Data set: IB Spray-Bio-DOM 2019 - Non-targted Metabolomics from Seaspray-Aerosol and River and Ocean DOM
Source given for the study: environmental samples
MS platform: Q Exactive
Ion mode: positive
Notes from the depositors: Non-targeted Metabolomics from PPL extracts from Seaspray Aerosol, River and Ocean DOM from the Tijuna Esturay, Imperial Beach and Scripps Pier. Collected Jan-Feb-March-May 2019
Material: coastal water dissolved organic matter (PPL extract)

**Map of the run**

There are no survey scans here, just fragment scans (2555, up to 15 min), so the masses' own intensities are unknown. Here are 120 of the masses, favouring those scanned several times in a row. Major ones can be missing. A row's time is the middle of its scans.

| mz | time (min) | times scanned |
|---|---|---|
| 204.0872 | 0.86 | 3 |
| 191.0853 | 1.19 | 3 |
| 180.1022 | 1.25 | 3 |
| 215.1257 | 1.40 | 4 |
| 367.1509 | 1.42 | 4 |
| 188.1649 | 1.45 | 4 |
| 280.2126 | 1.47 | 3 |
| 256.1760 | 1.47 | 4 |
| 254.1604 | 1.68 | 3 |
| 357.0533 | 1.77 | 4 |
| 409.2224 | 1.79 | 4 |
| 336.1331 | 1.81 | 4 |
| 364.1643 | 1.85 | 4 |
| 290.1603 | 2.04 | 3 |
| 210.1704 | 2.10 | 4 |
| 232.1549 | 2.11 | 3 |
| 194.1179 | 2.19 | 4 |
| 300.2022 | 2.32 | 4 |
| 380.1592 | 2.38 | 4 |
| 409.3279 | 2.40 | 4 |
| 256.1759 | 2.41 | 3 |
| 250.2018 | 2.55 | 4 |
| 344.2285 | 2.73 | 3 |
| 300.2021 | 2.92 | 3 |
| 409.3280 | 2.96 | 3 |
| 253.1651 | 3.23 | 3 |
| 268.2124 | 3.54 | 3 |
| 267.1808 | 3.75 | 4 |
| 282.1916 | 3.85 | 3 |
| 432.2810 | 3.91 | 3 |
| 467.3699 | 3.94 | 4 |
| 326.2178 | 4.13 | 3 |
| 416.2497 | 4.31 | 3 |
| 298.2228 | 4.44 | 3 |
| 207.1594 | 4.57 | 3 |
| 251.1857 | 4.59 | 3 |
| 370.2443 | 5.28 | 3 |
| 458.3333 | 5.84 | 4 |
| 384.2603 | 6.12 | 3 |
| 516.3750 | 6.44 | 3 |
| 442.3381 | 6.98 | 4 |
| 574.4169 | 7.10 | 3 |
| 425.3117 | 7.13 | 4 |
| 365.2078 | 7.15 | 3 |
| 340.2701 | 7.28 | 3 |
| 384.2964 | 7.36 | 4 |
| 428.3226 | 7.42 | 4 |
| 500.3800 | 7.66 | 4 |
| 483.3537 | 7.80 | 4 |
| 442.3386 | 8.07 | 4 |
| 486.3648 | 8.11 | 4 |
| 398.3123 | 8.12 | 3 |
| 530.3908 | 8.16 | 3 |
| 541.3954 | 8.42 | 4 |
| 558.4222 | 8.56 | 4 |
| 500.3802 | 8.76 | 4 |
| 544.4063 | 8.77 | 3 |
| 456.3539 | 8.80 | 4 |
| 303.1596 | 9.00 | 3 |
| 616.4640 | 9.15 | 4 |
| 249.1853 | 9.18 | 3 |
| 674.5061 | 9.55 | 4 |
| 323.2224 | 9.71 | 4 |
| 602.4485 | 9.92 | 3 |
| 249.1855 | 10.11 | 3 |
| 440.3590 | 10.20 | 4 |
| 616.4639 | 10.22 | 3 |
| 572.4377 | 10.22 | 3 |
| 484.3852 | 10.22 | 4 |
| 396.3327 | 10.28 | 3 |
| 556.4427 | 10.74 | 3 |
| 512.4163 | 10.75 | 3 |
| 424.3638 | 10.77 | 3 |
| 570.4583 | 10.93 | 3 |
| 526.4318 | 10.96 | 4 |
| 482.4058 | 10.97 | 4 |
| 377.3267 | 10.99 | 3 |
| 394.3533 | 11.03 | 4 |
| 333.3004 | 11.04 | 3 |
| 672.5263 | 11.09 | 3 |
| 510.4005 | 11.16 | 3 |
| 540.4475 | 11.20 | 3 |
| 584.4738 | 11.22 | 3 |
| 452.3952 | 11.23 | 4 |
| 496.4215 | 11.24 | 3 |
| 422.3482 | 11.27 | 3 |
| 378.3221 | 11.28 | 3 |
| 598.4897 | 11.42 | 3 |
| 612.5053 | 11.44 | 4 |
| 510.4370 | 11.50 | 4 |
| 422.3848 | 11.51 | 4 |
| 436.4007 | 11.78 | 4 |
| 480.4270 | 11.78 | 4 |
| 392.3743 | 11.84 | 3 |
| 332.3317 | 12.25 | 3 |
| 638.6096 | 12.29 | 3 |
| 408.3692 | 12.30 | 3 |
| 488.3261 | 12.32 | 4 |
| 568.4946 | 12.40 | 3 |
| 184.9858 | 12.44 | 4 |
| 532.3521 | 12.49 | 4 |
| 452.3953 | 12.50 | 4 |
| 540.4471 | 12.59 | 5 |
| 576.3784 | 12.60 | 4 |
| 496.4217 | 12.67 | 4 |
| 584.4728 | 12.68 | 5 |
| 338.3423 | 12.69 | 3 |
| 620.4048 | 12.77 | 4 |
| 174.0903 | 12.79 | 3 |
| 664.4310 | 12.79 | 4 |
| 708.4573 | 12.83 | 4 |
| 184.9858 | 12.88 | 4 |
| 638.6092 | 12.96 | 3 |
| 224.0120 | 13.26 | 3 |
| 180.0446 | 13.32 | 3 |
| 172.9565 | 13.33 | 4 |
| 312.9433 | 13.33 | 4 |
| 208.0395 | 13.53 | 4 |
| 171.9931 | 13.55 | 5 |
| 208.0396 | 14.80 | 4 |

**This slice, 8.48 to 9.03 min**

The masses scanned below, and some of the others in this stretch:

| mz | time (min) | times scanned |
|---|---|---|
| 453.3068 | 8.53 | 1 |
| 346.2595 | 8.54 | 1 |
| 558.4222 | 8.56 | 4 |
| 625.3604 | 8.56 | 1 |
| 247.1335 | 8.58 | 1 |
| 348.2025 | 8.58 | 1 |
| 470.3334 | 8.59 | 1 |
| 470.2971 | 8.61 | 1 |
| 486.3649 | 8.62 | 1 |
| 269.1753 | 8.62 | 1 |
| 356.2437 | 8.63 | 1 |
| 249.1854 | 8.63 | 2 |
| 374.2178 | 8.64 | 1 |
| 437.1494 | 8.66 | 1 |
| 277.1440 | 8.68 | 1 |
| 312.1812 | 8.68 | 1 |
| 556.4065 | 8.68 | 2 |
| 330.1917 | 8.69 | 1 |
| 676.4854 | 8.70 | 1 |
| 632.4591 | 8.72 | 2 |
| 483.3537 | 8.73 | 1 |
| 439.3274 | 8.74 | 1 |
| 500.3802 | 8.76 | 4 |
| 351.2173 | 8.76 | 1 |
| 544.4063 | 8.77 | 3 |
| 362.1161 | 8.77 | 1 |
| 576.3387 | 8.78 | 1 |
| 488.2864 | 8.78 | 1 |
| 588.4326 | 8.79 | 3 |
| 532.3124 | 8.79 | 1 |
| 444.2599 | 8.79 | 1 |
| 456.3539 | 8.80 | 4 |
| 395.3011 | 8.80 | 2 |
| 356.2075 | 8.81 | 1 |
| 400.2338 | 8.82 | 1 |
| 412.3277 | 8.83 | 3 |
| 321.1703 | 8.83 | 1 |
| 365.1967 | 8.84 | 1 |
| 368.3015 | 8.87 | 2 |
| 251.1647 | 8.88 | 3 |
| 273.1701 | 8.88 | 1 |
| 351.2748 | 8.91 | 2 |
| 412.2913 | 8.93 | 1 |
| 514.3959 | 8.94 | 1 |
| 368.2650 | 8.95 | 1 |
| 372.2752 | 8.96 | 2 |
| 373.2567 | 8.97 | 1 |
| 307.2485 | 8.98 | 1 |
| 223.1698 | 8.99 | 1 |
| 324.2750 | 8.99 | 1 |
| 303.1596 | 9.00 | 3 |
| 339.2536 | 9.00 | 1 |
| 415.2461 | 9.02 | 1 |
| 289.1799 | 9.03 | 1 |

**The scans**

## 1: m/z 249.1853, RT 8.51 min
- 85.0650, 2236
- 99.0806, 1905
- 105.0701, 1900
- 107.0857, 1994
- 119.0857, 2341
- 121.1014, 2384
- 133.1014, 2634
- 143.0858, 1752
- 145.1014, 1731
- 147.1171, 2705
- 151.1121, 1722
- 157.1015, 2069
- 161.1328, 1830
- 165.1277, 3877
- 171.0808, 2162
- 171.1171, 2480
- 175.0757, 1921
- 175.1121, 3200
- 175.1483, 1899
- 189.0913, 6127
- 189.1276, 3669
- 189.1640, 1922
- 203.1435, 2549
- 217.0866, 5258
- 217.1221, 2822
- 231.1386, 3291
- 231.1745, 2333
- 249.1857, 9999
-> Composition C16H25O2+; not identified further. Estimated probability 0.99.
Peak assignments: 85.0650 = C5H9O+ | 99.0806 = C6H11O+ | 105.0701 = C8H9+ | 107.0857 = C8H11+ | 119.0857 = C9H11+ | 121.1014 = C9H13+ | 145.1014 = C11H13+ | 147.1171 = C11H15+ | 151.1121 = C10H15O+ | 161.1328 = C12H17+ | 165.1277 = C11H17O+ | 171.1171 = C13H15+ | 175.1121 = C12H15O+ | 175.1483 = C13H19+ | 189.1276 = C13H17O+ | 189.1640 = C14H21+ | 203.1435 = C14H19O+ | 231.1745 = C16H23O+ | 249.1857 = C16H25O2+ (precursor)

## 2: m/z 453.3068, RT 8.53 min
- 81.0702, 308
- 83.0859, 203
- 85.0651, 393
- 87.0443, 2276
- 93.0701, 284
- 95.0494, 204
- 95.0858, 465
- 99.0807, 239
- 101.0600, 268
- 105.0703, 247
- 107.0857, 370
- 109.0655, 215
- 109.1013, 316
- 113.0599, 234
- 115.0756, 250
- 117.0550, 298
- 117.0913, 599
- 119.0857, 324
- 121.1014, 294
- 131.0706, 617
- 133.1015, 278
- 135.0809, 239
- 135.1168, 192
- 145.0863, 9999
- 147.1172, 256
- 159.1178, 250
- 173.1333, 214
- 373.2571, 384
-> Best ion formula, uncertain: C22H45O9+. Estimated probability 0.53.
Peak assignments: 87.0443 = C4H7O2+ | 95.0858 = C7H11+ | 117.0913 = C6H13O2+ | 131.0706 = C6H11O3+ | 145.0863 = C7H13O3+

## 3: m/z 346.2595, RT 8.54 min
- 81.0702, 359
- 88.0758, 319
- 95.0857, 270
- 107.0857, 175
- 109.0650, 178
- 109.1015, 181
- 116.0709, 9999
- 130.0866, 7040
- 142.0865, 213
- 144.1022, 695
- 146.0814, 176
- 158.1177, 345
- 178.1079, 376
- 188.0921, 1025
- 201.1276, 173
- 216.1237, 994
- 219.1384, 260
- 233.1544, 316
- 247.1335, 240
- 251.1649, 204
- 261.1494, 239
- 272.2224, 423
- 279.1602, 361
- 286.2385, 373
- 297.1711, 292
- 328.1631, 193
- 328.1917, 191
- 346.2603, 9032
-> Best ion formula, uncertain: C18H36NO5+. Estimated probability 0.61.
Peak assignments: 116.0709 = C5H10NO2+ | 130.0866 = C6H12NO2+ | 144.1022 = C7H14NO2+ | 188.0921 = C8H14NO4+ | 216.1237 = C10H18NO4+ | 272.2224 = C15H30NO3+ | 346.2603 = C18H36NO5+ (precursor)

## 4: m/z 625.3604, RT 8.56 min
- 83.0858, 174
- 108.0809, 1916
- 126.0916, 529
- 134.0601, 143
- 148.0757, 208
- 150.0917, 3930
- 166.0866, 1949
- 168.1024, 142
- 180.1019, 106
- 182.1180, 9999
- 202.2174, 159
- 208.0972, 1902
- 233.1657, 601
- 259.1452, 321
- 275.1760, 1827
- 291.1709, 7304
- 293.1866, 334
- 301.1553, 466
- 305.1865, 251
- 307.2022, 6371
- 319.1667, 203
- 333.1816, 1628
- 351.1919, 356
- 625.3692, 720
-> Best ion formula, uncertain: C34H49N4O7+. Estimated probability 0.69.
Peak assignments: 108.0809 = C7H10N+ | 126.0916 = C7H12NO+ | 150.0917 = C9H12NO+ | 166.0866 = C9H12NO2+ | 182.1180 = C10H16NO2+ | 208.0972 = C11H14NO3+ | 233.1657 = C14H21N2O+ | 275.1760 = C16H23N2O2+ | 291.1709 = C16H23N2O3+ | 301.1553 = C17H21N2O3+ | 307.2022 = C17H27N2O3+ | 333.1816 = C18H25N2O4+

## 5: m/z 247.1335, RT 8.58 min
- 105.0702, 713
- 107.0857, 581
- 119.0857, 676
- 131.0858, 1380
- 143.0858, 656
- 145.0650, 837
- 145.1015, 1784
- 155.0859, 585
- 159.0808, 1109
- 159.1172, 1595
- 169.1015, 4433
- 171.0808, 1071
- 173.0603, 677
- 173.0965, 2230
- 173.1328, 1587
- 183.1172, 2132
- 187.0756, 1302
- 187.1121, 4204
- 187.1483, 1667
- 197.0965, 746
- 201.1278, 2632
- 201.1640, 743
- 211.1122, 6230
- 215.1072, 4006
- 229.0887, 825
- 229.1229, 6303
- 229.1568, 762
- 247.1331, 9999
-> Composition C15H19O3+; not identified further. Estimated probability 1.00.
Peak assignments: 105.0702 = C8H9+ | 107.0857 = C8H11+ | 119.0857 = C9H11+ | 131.0858 = C10H11+ | 143.0858 = C11H11+ | 145.0650 = C10H9O+ | 145.1015 = C11H13+ | 155.0859 = C12H11+ | 159.0808 = C11H11O+ | 159.1172 = C12H15+ | 169.1015 = C13H13+ | 171.0808 = C12H11O+ | 173.0603 = C11H9O2+ | 173.0965 = C12H13O+ | 173.1328 = C13H17+ | 183.1172 = C14H15+ | 187.0756 = C12H11O2+ | 187.1121 = C13H15O+ | 197.0965 = C14H13O+ | 201.1278 = C14H17O+ | 211.1122 = C15H15O+ | 215.1072 = C14H15O2+ | 229.1229 = C15H17O2+ | 247.1331 = C15H19O3+ (precursor)

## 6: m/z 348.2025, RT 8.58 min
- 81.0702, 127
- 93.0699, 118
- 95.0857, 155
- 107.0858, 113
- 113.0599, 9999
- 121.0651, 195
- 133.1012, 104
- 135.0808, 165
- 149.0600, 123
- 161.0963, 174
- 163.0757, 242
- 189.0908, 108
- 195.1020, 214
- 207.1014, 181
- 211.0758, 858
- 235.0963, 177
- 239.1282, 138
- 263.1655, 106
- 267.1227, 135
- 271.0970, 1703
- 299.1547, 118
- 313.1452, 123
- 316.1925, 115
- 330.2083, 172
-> Best ion formula, uncertain: C16H30NO7+. Another ion of the same compound would help confirm this. Estimated probability 0.83.
Peak assignments: 113.0599 = C6H9O2+

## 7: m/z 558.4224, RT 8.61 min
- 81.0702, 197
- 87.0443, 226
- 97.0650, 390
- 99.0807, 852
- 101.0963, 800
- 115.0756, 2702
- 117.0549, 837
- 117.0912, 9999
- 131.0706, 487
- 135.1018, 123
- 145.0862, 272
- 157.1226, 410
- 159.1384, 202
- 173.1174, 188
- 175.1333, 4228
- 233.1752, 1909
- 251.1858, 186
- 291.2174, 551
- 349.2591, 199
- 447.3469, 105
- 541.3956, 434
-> Tentatively PPG (9), CC(O)COC(C)COC(C)COC(C)COC(C)COC(C)COC(C)COC(C)COC(C)CO (C27H56O10, [M+NH4]+). Estimated probability 0.67. Class: Organooxygen compounds.
Peak assignments: 99.0807 = C6H11O+ | 101.0963 = C6H13O+ | 115.0756 = C6H11O2+ | 117.0549 = C5H9O3+ | 117.0912 = C6H13O2+ | 131.0706 = C6H11O3+ | 157.1226 = C9H17O2+ | 175.1333 = C9H19O3+ | 233.1752 = C12H25O4+ | 291.2174 = C15H31O5+ | 541.3956 = C27H57O10+
Candidates for C27H56O10 [M+NH4]+, with the chance of each: PPG (9), CC(O)COC(C)COC(C)COC(C)COC(C)COC(C)COC(C)COC(C)COC(C)CO, p=67% | not listed, p=33%

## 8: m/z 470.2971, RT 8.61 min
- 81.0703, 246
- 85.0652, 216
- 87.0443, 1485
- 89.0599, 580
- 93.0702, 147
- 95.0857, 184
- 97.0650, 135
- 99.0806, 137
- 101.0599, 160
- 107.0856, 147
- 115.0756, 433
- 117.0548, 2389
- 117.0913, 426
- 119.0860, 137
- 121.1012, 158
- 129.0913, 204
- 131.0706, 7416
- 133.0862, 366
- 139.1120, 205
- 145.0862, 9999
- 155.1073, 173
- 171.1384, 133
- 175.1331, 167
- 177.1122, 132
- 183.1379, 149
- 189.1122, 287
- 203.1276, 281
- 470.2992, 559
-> C21H44NO10+; most likely C21H40O10 as [M+NH4]+. No structure assigned. Estimated probability 0.85.
Peak assignments: 87.0443 = C4H7O2+ | 89.0599 = C4H9O2+ | 115.0756 = C6H11O2+ | 117.0548 = C5H9O3+ | 117.0913 = C6H13O2+ | 131.0706 = C6H11O3+ | 145.0862 = C7H13O3+ | 470.2992 = C21H44NO10+ (precursor)
Candidates for C21H40O10 [M+NH4]+, with the chance of each: C=COCCOCCOCCOCCOCCOCCOCCOCCC(=O)OCC, p=19% | not listed, p=81%

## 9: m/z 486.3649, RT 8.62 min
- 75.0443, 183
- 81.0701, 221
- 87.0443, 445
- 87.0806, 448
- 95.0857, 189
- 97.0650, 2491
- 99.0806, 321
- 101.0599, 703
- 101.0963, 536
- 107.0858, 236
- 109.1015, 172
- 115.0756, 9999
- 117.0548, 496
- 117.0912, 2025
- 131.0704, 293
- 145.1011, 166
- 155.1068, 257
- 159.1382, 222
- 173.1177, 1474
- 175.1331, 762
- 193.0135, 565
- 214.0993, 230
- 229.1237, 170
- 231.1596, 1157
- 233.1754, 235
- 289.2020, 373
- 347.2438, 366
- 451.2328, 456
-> C23H52NO9+; most likely C23H48O9 as [M+NH4]+. No structure assigned. Estimated probability 0.76.
Peak assignments: 87.0443 = C4H7O2+ | 87.0806 = C5H11O+ | 97.0650 = C6H9O+ | 101.0599 = C5H9O2+ | 101.0963 = C6H13O+ | 115.0756 = C6H11O2+ | 117.0548 = C5H9O3+ | 117.0912 = C6H13O2+ | 173.1177 = C9H17O3+ | 175.1331 = C9H19O3+ | 231.1596 = C12H23O4+

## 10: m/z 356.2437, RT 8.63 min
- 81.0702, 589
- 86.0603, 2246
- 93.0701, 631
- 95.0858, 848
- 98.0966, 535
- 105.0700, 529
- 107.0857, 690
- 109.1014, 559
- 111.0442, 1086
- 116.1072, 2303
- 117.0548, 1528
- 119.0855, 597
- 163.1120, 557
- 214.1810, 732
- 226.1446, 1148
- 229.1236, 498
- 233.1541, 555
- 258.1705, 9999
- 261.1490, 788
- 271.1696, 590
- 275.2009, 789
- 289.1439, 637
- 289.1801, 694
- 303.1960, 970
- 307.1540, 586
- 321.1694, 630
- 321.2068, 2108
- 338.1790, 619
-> Composition C19H34NO5+; not identified further. Estimated probability 0.93.
Peak assignments: 81.0702 = C6H9+ | 93.0701 = C7H9+ | 95.0858 = C7H11+ | 105.0700 = C8H9+ | 107.0857 = C8H11+ | 109.1014 = C8H13+ | 111.0442 = C6H7O2+ | 117.0548 = C5H9O3+ | 119.0855 = C9H11+ | 163.1120 = C11H15O+ | 214.1810 = C12H24NO2+ | 226.1446 = C12H20NO3+ | 258.1705 = C13H24NO4+ | 261.1490 = C16H21O3+ | 271.1696 = C18H23O2+ | 275.2009 = C18H27O2+ | 289.1801 = C18H25O3+ | 303.1960 = C19H27O3+ | 321.2068 = C19H29O4+

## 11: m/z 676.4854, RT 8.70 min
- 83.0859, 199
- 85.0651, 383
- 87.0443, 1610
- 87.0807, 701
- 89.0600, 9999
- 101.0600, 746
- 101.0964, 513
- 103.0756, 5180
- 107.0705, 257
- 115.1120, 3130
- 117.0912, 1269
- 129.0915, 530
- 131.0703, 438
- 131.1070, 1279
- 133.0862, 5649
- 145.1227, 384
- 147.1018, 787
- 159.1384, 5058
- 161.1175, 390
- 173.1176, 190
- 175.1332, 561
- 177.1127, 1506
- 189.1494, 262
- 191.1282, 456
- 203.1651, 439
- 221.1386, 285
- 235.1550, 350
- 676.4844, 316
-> C32H70NO13+; most likely C32H66O13 as [M+NH4]+. No structure assigned. Estimated probability 0.98. Class: Organooxygen compounds.
Peak assignments: 87.0443 = C4H7O2+ | 87.0807 = C5H11O+ | 89.0600 = C4H9O2+ | 101.0600 = C5H9O2+ | 101.0964 = C6H13O+ | 103.0756 = C5H11O2+ | 115.1120 = C7H15O+ | 117.0912 = C6H13O2+ | 129.0915 = C7H13O2+ | 131.0703 = C6H11O3+ | 131.1070 = C7H15O2+ | 147.1018 = C7H15O3+ | 159.1384 = C9H19O2+ | 175.1332 = C9H19O3+ | 177.1127 = C8H17O4+ | 191.1282 = C9H19O4+ | 203.1651 = C11H23O3+ | 676.4844 = C32H70NO13+ (precursor)

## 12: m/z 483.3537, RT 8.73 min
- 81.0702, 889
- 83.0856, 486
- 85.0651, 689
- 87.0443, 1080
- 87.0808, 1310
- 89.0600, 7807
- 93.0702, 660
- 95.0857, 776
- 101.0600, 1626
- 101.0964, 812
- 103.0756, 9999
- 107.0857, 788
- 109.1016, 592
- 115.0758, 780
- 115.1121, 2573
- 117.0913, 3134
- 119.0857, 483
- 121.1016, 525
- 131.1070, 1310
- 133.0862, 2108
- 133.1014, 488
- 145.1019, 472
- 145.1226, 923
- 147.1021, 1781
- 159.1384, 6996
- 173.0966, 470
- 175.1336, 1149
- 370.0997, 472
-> C24H51O9+; most likely C24H50O9 as [M+H]+. No structure assigned. Estimated probability 0.98. Class: Organooxygen compounds.
Peak assignments: 81.0702 = C6H9+ | 83.0856 = C6H11+ | 85.0651 = C5H9O+ | 87.0443 = C4H7O2+ | 87.0808 = C5H11O+ | 89.0600 = C4H9O2+ | 93.0702 = C7H9+ | 95.0857 = C7H11+ | 101.0600 = C5H9O2+ | 101.0964 = C6H13O+ | 103.0756 = C5H11O2+ | 107.0857 = C8H11+ | 109.1016 = C8H13+ | 115.0758 = C6H11O2+ | 115.1121 = C7H15O+ | 117.0913 = C6H13O2+ | 119.0857 = C9H11+ | 121.1016 = C9H13+ | 131.1070 = C7H15O2+ | 145.1019 = C11H13+ | 145.1226 = C8H17O2+ | 147.1021 = C7H15O3+ | 159.1384 = C9H19O2+ | 173.0966 = C12H13O+ | 175.1336 = C9H19O3+

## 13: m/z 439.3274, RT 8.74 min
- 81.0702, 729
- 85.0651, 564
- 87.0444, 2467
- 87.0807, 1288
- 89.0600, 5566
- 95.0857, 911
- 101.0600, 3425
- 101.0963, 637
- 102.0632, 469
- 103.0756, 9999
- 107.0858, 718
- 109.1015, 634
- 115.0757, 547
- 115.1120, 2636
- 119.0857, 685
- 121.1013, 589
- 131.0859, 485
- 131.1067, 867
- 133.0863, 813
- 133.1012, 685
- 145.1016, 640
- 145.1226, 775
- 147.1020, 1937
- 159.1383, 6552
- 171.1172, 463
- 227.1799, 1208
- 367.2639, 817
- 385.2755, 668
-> C22H47O8+; most likely C22H46O8 as [M+H]+. No structure assigned. Estimated probability 0.97. Class: Organooxygen compounds.
Peak assignments: 81.0702 = C6H9+ | 85.0651 = C5H9O+ | 87.0444 = C4H7O2+ | 87.0807 = C5H11O+ | 89.0600 = C4H9O2+ | 95.0857 = C7H11+ | 101.0600 = C5H9O2+ | 101.0963 = C6H13O+ | 103.0756 = C5H11O2+ | 107.0858 = C8H11+ | 109.1015 = C8H13+ | 115.0757 = C6H11O2+ | 115.1120 = C7H15O+ | 119.0857 = C9H11+ | 121.1013 = C9H13+ | 131.0859 = C10H11+ | 131.1067 = C7H15O2+ | 145.1016 = C11H13+ | 145.1226 = C8H17O2+ | 147.1020 = C7H15O3+ | 159.1383 = C9H19O2+ | 171.1172 = C13H15+ | 227.1799 = C17H23+
Candidates for C22H46O8 [M+H]+, with the chance of each: CCCCOCCOCCOCCOCCOCCOCCOCCOCCCC, p=10% | not listed, p=90%

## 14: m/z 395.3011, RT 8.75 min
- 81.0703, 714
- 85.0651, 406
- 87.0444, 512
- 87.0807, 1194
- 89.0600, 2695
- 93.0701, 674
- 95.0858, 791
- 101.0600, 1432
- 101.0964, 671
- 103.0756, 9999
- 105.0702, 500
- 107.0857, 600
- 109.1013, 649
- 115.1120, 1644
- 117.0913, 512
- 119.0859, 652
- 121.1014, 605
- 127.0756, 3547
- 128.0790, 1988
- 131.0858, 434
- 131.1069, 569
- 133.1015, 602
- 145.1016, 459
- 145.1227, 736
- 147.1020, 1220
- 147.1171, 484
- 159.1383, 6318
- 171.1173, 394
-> C20H43O7+; most likely C20H42O7 as [M+H]+. No structure assigned. Estimated probability 0.93. Class: Organooxygen compounds.
Peak assignments: 81.0703 = C6H9+ | 85.0651 = C5H9O+ | 87.0444 = C4H7O2+ | 87.0807 = C5H11O+ | 89.0600 = C4H9O2+ | 93.0701 = C7H9+ | 95.0858 = C7H11+ | 101.0600 = C5H9O2+ | 101.0964 = C6H13O+ | 103.0756 = C5H11O2+ | 105.0702 = C8H9+ | 107.0857 = C8H11+ | 109.1013 = C8H13+ | 115.1120 = C7H15O+ | 117.0913 = C6H13O2+ | 119.0859 = C9H11+ | 121.1014 = C9H13+ | 127.0756 = C7H11O2+ | 131.0858 = C10H11+ | 131.1069 = C7H15O2+ | 145.1016 = C11H13+ | 145.1227 = C8H17O2+ | 147.1020 = C7H15O3+ | 147.1171 = C11H15+ | 159.1383 = C9H19O2+

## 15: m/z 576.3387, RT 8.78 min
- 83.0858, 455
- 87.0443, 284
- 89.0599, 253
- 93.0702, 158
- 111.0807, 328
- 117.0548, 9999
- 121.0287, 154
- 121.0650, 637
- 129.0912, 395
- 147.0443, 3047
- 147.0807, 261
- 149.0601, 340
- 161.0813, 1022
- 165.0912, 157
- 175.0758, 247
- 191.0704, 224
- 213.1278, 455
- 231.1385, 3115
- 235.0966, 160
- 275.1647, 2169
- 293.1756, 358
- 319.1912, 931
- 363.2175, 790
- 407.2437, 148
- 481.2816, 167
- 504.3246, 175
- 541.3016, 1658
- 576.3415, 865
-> C28H50NO11+; most likely C28H46O11 as [M+NH4]+. No structure assigned. Estimated probability 0.96.
Peak assignments: 83.0858 = C6H11+ | 117.0548 = C5H9O3+ | 121.0650 = C8H9O+ | 147.0443 = C9H7O2+ | 161.0813 = C7H13O4+ | 213.1278 = C15H17O+ | 231.1385 = C15H19O2+ | 275.1647 = C17H23O3+ | 541.3016 = C28H45O10+ | 576.3415 = C28H50NO11+ (precursor)

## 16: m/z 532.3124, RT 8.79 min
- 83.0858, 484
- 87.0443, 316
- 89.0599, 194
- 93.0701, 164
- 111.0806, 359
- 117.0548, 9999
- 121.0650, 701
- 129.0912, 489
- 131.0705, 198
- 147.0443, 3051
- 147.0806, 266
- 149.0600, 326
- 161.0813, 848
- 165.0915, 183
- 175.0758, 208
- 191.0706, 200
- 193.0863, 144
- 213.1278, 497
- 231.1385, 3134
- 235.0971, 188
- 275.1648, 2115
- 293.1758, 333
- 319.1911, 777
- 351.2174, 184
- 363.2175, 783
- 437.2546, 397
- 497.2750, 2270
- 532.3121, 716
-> C26H46NO10+; most likely C26H42O10 as [M+NH4]+. No structure assigned. Estimated probability 0.95.
Peak assignments: 83.0858 = C6H11+ | 117.0548 = C5H9O3+ | 121.0650 = C8H9O+ | 129.0912 = C7H13O2+ | 147.0443 = C9H7O2+ | 161.0813 = C7H13O4+ | 213.1278 = C15H17O+ | 231.1385 = C15H19O2+ | 275.1648 = C17H23O3+ | 497.2750 = C26H41O9+ | 532.3121 = C26H46NO10+ (precursor)

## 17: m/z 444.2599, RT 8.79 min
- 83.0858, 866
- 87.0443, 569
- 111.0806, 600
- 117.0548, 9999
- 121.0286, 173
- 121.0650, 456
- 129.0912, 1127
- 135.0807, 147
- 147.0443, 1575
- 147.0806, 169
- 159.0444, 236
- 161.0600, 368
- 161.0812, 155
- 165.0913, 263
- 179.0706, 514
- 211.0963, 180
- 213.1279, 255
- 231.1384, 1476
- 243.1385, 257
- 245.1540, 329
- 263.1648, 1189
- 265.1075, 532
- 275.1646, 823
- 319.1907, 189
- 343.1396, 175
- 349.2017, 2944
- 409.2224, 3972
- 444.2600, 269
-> C22H38NO8+; most likely C22H34O8 as [M+NH4]+. No structure assigned. Estimated probability 0.87.
Peak assignments: 83.0858 = C6H11+ | 87.0443 = C4H7O2+ | 111.0806 = C7H11O+ | 117.0548 = C5H9O3+ | 121.0650 = C8H9O+ | 129.0912 = C7H13O2+ | 147.0443 = C9H7O2+ | 179.0706 = C10H11O3+ | 231.1384 = C15H19O2+ | 263.1648 = C16H23O3+ | 349.2017 = C20H29O5+ | 409.2224 = C22H33O7+ | 444.2600 = C22H38NO8+ (precursor)

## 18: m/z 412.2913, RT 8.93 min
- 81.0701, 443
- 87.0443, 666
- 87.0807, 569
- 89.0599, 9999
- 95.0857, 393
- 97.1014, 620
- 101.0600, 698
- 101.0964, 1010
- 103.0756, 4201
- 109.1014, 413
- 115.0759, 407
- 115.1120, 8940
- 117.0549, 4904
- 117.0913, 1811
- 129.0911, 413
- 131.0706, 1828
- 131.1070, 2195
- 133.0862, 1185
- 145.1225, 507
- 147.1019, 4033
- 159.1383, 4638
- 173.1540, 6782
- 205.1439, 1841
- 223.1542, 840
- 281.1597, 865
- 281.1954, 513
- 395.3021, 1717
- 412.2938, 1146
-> Best ion formula, uncertain: C19H42NO8+. Estimated probability 0.63.
Peak assignments: 81.0701 = C6H9+ | 87.0443 = C4H7O2+ | 87.0807 = C5H11O+ | 89.0599 = C4H9O2+ | 97.1014 = C7H13+ | 101.0600 = C5H9O2+ | 101.0964 = C6H13O+ | 103.0756 = C5H11O2+ | 109.1014 = C8H13+ | 115.0759 = C6H11O2+ | 115.1120 = C7H15O+ | 117.0549 = C5H9O3+ | 117.0913 = C6H13O2+ | 129.0911 = C7H13O2+ | 131.0706 = C6H11O3+ | 131.1070 = C7H15O2+ | 145.1225 = C8H17O2+ | 147.1019 = C7H15O3+ | 159.1383 = C9H19O2+ | 173.1540 = C10H21O2+ | 205.1439 = C10H21O4+ | 223.1542 = C10H23O5+ | 281.1597 = C12H25O7+ | 412.2938 = C19H42NO8+ (precursor)

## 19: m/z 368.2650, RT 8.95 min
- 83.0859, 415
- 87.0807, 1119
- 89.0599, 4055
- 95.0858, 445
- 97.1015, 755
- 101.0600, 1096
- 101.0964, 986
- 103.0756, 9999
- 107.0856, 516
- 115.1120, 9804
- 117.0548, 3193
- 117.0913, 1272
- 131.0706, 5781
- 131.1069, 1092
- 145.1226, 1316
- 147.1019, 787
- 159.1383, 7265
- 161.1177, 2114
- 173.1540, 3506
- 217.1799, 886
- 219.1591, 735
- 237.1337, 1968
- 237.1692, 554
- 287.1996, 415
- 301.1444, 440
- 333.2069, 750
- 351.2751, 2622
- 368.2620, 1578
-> C17H38NO7+; most likely C17H34O7 as [M+NH4]+. No structure assigned. Estimated probability 0.89.
Peak assignments: 83.0859 = C6H11+ | 87.0807 = C5H11O+ | 89.0599 = C4H9O2+ | 95.0858 = C7H11+ | 97.1015 = C7H13+ | 101.0600 = C5H9O2+ | 101.0964 = C6H13O+ | 103.0756 = C5H11O2+ | 107.0856 = C8H11+ | 115.1120 = C7H15O+ | 117.0548 = C5H9O3+ | 117.0913 = C6H13O2+ | 131.0706 = C6H11O3+ | 131.1069 = C7H15O2+ | 145.1226 = C8H17O2+ | 147.1019 = C7H15O3+ | 159.1383 = C9H19O2+ | 161.1177 = C8H17O3+ | 173.1540 = C10H21O2+ | 217.1799 = C12H25O3+ | 219.1591 = C11H23O4+ | 237.1337 = C10H21O6+ | 237.1692 = C11H25O5+ | 368.2620 = C17H38NO7+ (precursor)

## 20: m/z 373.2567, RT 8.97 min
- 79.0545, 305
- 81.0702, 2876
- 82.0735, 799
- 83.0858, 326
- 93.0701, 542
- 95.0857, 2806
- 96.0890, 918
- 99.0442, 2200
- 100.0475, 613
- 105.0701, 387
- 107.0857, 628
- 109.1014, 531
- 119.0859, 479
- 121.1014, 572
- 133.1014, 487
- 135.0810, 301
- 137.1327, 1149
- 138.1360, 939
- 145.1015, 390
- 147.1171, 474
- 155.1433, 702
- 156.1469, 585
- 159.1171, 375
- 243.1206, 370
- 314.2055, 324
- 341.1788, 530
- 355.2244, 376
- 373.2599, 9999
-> Fragments with one fitting formula: 159.1171 C12H15+, 155.1433 C10H19O+, 147.1171 C11H15+, 145.1015 C11H13+, 137.1327 C10H17+, 135.0810 C9H11O+, 121.1014 C9H13+, 119.0859 C9H11+, 109.1014 C8H13+, 107.0857 C8H11+, 105.0701 C8H9+, 99.0442 C5H7O2+, 95.0857 C7H11+, 93.0701 C7H9+, 83.0858 C6H11+, 81.0702 C6H9+, 79.0545 C6H7+. No confident formula. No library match.

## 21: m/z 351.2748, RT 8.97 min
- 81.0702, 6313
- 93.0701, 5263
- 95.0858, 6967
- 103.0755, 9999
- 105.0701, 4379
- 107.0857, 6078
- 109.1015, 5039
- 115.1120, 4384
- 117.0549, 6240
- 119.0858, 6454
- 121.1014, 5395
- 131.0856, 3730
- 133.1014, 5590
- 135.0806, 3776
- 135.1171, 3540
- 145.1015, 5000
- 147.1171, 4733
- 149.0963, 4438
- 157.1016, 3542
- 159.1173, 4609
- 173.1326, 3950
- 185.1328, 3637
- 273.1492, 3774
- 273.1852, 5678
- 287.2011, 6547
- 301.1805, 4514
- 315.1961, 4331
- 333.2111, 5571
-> C18H39O6+; most likely C18H38O6 as [M+H]+. No structure assigned. This scan alone may not settle the call. Estimated probability 0.77.
Peak assignments: 81.0702 = C6H9+ | 93.0701 = C7H9+ | 95.0858 = C7H11+ | 103.0755 = C5H11O2+ | 105.0701 = C8H9+ | 107.0857 = C8H11+ | 109.1015 = C8H13+ | 115.1120 = C7H15O+ | 117.0549 = C5H9O3+ | 119.0858 = C9H11+ | 121.1014 = C9H13+ | 131.0856 = C10H11+ | 135.0806 = C9H11O+ | 135.1171 = C10H15+ | 145.1015 = C11H13+ | 147.1171 = C11H15+ | 149.0963 = C10H13O+ | 157.1016 = C12H13+ | 159.1173 = C12H15+ | 173.1326 = C13H17+ | 185.1328 = C14H17+

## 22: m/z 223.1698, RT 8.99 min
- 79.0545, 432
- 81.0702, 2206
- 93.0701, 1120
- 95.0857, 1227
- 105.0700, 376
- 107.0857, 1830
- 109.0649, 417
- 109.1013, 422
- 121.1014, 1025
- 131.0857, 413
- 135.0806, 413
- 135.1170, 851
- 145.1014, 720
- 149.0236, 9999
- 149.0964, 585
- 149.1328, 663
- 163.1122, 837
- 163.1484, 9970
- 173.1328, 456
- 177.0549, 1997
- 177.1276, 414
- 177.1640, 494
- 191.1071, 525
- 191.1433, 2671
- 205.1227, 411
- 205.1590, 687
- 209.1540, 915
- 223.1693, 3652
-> Composition C14H23O2+; not identified further. Estimated probability 0.92.
Peak assignments: 79.0545 = C6H7+ | 81.0702 = C6H9+ | 93.0701 = C7H9+ | 95.0857 = C7H11+ | 107.0857 = C8H11+ | 109.0649 = C7H9O+ | 109.1013 = C8H13+ | 121.1014 = C9H13+ | 135.0806 = C9H11O+ | 135.1170 = C10H15+ | 145.1014 = C11H13+ | 149.0964 = C10H13O+ | 149.1328 = C11H17+ | 163.1122 = C11H15O+ | 163.1484 = C12H19+ | 173.1328 = C13H17+ | 177.1276 = C12H17O+ | 177.1640 = C13H21+ | 191.1433 = C13H19O+ | 205.1590 = C14H21O+ | 209.1540 = C13H21O2+ | 223.1693 = C14H23O2+ (precursor)

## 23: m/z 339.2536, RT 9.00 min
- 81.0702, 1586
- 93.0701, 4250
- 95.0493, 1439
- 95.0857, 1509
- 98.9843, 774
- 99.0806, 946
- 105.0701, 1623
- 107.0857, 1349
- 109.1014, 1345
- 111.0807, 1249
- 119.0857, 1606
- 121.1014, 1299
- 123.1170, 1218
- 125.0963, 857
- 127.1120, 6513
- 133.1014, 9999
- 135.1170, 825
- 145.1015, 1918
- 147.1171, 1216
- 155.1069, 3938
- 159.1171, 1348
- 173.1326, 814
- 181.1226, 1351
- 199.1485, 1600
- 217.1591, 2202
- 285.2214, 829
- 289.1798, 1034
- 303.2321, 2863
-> C20H35O4+; most likely C20H34O4 as [M+H]+. No structure assigned. Estimated probability 0.77.
Peak assignments: 81.0702 = C6H9+ | 93.0701 = C7H9+ | 95.0493 = C6H7O+ | 95.0857 = C7H11+ | 99.0806 = C6H11O+ | 105.0701 = C8H9+ | 107.0857 = C8H11+ | 109.1014 = C8H13+ | 111.0807 = C7H11O+ | 119.0857 = C9H11+ | 121.1014 = C9H13+ | 123.1170 = C9H15+ | 125.0963 = C8H13O+ | 127.1120 = C8H15O+ | 135.1170 = C10H15+ | 145.1015 = C11H13+ | 147.1171 = C11H15+ | 155.1069 = C9H15O2+ | 159.1171 = C12H15+ | 173.1326 = C13H17+ | 181.1226 = C11H17O2+ | 285.2214 = C20H29O+ | 303.2321 = C20H31O2+

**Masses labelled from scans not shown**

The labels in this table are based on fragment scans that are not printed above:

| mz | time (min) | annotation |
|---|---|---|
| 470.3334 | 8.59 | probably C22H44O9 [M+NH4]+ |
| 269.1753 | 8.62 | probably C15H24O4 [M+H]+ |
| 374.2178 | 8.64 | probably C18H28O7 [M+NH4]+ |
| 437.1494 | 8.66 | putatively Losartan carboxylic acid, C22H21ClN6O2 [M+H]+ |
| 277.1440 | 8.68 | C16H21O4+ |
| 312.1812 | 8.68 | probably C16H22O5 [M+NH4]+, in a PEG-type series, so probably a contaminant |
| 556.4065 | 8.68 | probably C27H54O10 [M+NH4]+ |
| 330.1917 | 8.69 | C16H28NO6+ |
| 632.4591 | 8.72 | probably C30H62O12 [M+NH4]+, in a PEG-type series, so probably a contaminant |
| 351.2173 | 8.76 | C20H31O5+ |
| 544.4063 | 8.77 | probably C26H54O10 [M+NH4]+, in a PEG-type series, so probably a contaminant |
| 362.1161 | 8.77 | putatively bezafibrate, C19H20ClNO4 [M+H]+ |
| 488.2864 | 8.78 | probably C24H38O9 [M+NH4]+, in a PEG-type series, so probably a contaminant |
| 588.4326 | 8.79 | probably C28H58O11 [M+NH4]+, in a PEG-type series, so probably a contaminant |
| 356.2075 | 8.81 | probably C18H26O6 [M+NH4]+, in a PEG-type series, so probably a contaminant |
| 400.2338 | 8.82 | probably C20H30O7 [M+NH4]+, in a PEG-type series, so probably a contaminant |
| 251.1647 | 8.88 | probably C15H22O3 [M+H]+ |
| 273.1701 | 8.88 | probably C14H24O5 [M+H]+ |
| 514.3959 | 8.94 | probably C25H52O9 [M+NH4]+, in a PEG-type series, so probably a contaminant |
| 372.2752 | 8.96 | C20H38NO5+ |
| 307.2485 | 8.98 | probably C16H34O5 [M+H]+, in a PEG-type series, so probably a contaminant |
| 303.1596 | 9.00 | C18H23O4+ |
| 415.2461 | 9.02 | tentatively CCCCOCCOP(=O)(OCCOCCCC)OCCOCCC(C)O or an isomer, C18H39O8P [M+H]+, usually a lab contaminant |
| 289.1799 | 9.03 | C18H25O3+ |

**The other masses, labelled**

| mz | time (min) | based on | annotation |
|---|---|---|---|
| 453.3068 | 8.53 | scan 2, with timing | probably [M+H]+ of the molecule that gives 470.3334 (C22H44O9) |
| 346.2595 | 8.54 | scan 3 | tentatively C18H36NO5+ |
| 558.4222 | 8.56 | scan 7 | tentatively PPG (9), C27H56O10 [M+NH4]+, usually a lab contaminant |
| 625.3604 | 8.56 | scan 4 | tentatively C34H49N4O7+ |
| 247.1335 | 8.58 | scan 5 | C15H19O3+ |
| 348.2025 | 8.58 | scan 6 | tentatively C16H30NO7+ |
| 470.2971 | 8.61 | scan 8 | probably C21H40O10 [M+NH4]+ |
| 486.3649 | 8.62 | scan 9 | probably C23H48O9 [M+NH4]+, in a PEG-type series, so probably a contaminant |
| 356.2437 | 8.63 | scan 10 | C19H34NO5+ |
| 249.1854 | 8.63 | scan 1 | C16H25O2+ |
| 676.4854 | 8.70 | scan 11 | probably C32H66O13 [M+NH4]+, in a PEG-type series, so probably a contaminant |
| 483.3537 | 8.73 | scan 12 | probably C24H50O9 [M+H]+, in a PEG-type series, so probably a contaminant |
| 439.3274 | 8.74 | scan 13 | probably C22H46O8 [M+H]+, in a PEG-type series, so probably a contaminant |
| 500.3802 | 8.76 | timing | probably [M+NH4]+ of the molecule that gives 483.3537 (C24H50O9), in a PEG-type series, so probably a contaminant |
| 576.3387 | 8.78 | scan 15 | probably C28H46O11 [M+NH4]+, in a PEG-type series, so probably a contaminant |
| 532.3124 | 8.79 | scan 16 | probably C26H42O10 [M+NH4]+, in a PEG-type series, so probably a contaminant |
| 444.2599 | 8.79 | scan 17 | probably C22H34O8 [M+NH4]+, in a PEG-type series, so probably a contaminant |
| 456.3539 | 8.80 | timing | probably [M+NH4]+ of the molecule that gives 439.3274 (C22H46O8), in a PEG-type series, so probably a contaminant |
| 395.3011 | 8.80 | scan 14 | probably C20H42O7 [M+H]+, in a PEG-type series, so probably a contaminant |
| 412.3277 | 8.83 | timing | probably [M+NH4]+ of the molecule that gives 395.3011 (C20H42O7), in a PEG-type series, so probably a contaminant |
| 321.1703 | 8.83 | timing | probably [M+H-H2O]+ of the molecule that gives 356.2075 (C18H26O6), in a PEG-type series, so probably a contaminant |
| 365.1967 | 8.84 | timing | probably [M+H-H2O]+ of the molecule that gives 400.2338 (C20H30O7), in a PEG-type series, so probably a contaminant |
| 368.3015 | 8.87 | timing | probably [M+NH4]+ of the molecule that gives 351.2748 (C18H38O6), in a PEG-type series, so probably a contaminant |
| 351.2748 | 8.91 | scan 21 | probably C18H38O6 [M+H]+, in a PEG-type series, so probably a contaminant |
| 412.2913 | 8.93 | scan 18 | tentatively C19H42NO8+ |
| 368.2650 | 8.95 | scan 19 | probably C17H34O7 [M+NH4]+ |
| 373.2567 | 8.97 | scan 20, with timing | probably [M+Na]+ of the molecule that gives 351.2748 (C18H38O6), in a PEG-type series, so probably a contaminant |
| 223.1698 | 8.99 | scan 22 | C14H23O2+ |
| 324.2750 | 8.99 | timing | probably [M+NH4]+ of the molecule that gives 307.2485 (C16H34O5), in a PEG-type series, so probably a contaminant |
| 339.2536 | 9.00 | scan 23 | probably C20H34O4 [M+H]+ |

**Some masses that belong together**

- At 8.59 min, 2 masses probably come from one molecule, C22H44O9: 470.3334 [M+NH4]+ and 453.3068 [M+H]+.
- At 8.73 min, 2 masses probably come from one molecule, C24H50O9, in a PEG-type series, so probably a contaminant: 483.3537 [M+H]+ and 500.3802 [M+NH4]+.
- At 8.74 min, 2 masses probably come from one molecule, C22H46O8, in a PEG-type series, so probably a contaminant: 439.3274 [M+H]+ and 456.3539 [M+NH4]+.
- At 8.80 min, 2 masses probably come from one molecule, C20H42O7, in a PEG-type series, so probably a contaminant: 395.3011 [M+H]+ and 412.3277 [M+NH4]+.
- At 8.81 min, 2 masses probably come from one molecule, C18H26O6, in a PEG-type series, so probably a contaminant: 356.2075 [M+NH4]+ and 321.1703 [M+H-H2O]+.
- At 8.82 min, 2 masses probably come from one molecule, C20H30O7, in a PEG-type series, so probably a contaminant: 400.2338 [M+NH4]+ and 365.1967 [M+H-H2O]+.
- At 8.91 min, 3 masses probably come from one molecule, C18H38O6, in a PEG-type series, so probably a contaminant: 351.2748 [M+H]+, 373.2567 [M+Na]+ and 368.3015 [M+NH4]+.
- At 8.98 min, 2 masses probably come from one molecule, C16H34O5, in a PEG-type series, so probably a contaminant: 307.2485 [M+H]+ and 324.2750 [M+NH4]+.